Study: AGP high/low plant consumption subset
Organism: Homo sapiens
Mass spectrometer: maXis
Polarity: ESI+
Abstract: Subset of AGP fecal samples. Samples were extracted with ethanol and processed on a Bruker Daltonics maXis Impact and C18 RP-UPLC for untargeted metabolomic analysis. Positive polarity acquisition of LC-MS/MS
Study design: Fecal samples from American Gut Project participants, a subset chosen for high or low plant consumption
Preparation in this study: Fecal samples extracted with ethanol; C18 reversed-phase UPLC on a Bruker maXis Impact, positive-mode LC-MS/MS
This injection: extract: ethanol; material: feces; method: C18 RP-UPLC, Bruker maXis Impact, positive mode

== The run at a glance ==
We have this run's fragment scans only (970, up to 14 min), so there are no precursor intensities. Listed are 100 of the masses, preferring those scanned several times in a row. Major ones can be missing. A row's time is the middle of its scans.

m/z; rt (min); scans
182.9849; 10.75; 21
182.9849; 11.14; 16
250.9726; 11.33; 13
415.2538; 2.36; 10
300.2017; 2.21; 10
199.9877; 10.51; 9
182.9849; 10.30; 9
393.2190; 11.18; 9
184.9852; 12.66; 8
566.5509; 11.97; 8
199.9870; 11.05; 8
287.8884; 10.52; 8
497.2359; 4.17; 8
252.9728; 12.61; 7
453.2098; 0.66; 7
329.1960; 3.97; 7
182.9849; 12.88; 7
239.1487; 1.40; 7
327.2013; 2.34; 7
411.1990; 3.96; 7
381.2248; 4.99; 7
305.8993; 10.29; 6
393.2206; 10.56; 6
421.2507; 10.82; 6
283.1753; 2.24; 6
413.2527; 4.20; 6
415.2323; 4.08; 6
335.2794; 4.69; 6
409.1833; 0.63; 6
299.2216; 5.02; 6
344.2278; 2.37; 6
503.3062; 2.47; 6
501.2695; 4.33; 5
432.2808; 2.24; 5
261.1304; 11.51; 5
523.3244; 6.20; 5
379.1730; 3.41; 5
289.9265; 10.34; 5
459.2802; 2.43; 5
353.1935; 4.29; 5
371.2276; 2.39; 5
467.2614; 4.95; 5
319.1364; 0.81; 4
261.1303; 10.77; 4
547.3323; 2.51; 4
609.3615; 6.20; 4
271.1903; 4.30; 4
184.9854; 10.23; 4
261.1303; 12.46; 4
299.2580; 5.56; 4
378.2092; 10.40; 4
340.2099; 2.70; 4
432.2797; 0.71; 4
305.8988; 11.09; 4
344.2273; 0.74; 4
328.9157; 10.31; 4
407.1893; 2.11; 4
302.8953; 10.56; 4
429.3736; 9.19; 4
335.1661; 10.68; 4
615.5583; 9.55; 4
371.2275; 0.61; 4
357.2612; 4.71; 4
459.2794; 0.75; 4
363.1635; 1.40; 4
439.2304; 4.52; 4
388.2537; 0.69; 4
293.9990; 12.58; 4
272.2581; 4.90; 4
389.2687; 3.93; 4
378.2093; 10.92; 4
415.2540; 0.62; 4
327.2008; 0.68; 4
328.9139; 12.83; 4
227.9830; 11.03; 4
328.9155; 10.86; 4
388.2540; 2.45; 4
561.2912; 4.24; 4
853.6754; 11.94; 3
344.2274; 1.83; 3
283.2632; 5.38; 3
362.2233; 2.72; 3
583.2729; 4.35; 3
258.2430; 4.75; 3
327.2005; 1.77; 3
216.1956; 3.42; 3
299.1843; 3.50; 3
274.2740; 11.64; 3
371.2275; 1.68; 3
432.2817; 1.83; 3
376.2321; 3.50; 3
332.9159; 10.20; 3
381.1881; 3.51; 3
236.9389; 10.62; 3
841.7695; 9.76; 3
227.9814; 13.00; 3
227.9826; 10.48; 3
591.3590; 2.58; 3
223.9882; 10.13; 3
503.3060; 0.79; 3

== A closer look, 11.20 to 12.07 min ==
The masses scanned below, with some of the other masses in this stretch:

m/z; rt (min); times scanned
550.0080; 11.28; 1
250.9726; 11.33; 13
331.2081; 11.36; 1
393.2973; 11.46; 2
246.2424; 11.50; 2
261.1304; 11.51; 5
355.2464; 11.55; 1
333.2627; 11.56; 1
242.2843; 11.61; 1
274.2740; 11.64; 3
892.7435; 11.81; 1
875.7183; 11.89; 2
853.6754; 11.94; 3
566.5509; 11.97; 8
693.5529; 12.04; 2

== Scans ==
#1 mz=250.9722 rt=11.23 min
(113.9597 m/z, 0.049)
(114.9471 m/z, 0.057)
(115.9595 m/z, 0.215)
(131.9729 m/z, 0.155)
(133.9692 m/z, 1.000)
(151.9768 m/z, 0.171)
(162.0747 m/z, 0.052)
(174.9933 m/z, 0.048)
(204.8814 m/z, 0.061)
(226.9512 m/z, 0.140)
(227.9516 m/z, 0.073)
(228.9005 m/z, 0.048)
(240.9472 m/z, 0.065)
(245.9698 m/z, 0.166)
Likely inorganic or metal-containing ion. (p = 0.65)

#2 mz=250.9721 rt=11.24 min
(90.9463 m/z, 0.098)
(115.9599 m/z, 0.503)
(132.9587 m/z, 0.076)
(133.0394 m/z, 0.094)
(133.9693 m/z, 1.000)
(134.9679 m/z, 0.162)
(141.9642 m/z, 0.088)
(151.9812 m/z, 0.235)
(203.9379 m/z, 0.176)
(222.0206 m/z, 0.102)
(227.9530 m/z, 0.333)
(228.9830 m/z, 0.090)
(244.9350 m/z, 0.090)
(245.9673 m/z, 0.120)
Likely inorganic or metal-containing ion. (p = 0.65)

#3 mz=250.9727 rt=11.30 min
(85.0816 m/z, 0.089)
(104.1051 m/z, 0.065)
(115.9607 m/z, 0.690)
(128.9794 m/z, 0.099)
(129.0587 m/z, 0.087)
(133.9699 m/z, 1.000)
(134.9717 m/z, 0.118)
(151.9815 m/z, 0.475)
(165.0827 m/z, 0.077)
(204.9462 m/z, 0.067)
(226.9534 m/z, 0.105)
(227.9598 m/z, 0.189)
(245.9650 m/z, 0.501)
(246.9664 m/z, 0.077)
Likely inorganic or metal-containing ion. (p = 0.80)

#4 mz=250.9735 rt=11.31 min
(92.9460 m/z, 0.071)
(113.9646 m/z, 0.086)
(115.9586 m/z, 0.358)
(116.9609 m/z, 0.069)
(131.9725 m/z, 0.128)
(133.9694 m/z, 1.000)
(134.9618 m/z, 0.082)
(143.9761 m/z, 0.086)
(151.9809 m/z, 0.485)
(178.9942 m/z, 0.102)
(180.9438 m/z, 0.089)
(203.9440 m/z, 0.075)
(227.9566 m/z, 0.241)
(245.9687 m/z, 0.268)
Likely inorganic or metal-containing ion. (p = 0.80)

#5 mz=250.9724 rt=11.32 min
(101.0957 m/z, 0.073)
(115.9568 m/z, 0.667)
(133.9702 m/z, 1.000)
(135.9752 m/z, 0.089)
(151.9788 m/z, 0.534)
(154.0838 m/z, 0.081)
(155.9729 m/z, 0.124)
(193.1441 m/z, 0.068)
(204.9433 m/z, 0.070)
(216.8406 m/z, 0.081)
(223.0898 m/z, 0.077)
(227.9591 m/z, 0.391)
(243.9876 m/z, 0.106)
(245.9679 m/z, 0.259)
Likely inorganic or metal-containing ion. (p = 0.80)

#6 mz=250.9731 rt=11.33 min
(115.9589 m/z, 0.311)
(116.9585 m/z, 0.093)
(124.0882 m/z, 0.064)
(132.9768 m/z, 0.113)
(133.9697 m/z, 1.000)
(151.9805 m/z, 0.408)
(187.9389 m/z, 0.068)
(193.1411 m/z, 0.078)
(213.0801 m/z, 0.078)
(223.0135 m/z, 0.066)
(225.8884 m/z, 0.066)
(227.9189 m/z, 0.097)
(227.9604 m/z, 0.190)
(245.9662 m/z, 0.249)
Likely inorganic or metal-containing ion. (p = 0.80)

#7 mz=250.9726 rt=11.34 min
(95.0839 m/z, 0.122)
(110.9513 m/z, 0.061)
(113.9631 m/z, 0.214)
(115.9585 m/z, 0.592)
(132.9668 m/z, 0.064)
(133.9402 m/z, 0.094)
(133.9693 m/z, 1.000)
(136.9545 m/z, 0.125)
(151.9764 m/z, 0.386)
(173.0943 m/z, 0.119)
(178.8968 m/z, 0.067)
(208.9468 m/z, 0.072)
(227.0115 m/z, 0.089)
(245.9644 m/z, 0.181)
Likely inorganic or metal-containing ion. (p = 0.80)

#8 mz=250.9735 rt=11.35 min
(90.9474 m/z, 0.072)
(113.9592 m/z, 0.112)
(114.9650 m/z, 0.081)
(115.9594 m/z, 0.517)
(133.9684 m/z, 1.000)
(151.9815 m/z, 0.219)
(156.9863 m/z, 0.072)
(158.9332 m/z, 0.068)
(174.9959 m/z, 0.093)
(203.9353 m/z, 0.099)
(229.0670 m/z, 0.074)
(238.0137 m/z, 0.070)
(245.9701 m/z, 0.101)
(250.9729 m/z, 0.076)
Likely inorganic or metal-containing ion. (p = 0.80)

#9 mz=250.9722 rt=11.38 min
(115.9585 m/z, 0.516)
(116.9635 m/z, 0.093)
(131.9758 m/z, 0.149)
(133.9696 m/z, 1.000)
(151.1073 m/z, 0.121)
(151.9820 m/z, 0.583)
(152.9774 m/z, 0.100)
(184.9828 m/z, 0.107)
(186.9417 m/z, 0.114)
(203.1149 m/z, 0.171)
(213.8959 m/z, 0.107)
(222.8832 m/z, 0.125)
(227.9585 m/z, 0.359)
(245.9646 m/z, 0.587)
Likely inorganic or metal-containing ion. (p = 0.80)

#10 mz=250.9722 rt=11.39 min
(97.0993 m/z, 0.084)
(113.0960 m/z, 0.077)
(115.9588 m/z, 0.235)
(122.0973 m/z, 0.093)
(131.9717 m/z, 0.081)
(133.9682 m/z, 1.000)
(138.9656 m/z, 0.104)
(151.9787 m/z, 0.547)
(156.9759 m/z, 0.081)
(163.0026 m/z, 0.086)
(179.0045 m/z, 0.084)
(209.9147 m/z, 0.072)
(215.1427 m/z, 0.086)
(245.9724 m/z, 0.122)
Likely inorganic or metal-containing ion. (p = 0.80)

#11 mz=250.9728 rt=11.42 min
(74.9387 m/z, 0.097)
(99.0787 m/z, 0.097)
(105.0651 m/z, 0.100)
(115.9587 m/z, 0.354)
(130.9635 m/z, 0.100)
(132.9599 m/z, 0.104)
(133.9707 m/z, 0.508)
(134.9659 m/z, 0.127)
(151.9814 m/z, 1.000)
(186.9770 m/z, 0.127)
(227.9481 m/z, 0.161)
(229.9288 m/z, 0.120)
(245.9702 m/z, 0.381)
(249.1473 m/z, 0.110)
Likely inorganic or metal-containing ion. (p = 0.65)

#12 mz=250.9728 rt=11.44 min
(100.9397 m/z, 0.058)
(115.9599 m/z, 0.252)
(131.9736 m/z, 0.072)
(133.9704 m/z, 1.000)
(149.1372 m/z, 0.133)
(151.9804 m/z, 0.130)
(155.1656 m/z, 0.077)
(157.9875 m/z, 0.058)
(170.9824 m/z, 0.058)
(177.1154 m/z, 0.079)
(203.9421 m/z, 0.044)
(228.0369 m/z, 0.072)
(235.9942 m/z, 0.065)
Likely inorganic or metal-containing ion. (p = 0.80)

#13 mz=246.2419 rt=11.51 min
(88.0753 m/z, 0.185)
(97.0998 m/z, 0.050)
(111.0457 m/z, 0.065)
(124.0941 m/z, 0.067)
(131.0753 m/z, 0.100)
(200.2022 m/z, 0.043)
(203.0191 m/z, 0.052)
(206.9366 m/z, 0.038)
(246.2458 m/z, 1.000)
Small ions: 88.0753 C4H10NO+. No confident formula. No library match.

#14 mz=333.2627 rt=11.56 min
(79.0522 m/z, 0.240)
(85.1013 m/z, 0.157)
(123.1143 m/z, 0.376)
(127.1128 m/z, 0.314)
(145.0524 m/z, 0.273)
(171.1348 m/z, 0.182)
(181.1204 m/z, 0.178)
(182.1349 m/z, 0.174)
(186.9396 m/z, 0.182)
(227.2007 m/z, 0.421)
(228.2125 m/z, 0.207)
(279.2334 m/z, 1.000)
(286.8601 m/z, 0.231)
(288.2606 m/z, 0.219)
Small ions: 85.1013 C6H13+. No confident formula. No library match.

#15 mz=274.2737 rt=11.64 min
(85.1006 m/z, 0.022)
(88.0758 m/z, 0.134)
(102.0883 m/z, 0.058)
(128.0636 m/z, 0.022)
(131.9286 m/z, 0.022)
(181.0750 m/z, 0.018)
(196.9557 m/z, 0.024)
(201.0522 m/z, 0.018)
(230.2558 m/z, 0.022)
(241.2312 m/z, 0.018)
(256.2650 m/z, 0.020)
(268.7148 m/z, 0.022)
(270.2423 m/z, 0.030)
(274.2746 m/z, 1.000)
Small ions: 88.0758 C4H10NO+, 85.1006 C6H13+. No confident formula. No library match.

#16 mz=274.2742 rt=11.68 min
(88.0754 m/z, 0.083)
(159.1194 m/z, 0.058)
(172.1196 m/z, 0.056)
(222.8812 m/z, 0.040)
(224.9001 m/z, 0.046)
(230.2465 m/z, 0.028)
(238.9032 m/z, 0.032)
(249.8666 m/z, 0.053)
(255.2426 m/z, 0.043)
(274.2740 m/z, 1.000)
Fragment formulas: 230.2465 C14H32NO+, 88.0754 C4H10NO+. The ion is C16H36NO2+.

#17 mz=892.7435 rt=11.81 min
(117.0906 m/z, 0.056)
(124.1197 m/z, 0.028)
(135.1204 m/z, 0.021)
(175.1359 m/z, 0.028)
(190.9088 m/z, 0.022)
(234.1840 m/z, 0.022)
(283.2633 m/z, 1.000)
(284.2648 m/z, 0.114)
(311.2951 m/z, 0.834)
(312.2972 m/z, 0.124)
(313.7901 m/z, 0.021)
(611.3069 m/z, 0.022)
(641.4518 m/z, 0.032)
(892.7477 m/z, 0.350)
Ion formula probably C50H102NO11+. This ion alone may not settle the call.

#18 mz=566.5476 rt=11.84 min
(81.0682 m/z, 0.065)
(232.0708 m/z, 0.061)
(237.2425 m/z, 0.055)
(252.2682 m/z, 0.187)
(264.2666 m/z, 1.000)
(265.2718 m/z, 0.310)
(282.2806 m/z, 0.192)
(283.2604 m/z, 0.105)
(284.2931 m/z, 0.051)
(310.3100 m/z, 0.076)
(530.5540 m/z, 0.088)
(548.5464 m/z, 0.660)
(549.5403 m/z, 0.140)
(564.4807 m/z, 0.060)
The ion is C36H72NO3+. This scan alone may not settle the call.

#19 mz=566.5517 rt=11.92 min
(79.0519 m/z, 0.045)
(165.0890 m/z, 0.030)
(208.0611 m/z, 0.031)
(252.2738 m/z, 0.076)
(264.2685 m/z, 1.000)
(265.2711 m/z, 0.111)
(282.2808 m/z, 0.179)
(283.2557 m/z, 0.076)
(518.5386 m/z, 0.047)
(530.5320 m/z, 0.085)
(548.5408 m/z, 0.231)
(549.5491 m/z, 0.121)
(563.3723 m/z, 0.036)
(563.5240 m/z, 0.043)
Neutral losses: H2O to 548.5408. Likely formula C36H71NO3 ([M+H]+, ion C36H72NO3+). This scan alone may not settle the call. (p = 0.75)

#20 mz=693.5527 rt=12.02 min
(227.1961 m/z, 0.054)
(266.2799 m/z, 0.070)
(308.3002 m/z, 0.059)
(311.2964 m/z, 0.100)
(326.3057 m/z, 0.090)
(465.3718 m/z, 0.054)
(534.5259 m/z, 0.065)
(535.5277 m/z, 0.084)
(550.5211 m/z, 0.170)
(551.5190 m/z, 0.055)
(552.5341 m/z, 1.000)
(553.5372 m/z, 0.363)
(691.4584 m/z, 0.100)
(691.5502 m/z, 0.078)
Ion formula probably C37H78N2O7P+. (p = 0.59)

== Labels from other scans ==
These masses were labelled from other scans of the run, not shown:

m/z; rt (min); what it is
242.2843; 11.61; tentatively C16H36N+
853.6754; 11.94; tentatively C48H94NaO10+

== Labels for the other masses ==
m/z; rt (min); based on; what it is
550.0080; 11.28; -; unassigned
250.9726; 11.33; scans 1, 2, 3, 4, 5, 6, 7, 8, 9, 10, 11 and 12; probably an inorganic or metal-containing ion
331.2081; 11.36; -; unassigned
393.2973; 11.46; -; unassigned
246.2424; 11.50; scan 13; unassigned
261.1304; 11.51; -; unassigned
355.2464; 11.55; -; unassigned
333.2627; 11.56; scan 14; unassigned
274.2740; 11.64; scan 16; probably C16H36NO2+
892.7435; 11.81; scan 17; tentatively C50H102NO11+
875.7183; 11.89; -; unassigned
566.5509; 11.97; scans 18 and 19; probably C36H71NO3 [M+H]+
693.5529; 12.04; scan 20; tentatively C37H78N2O7P+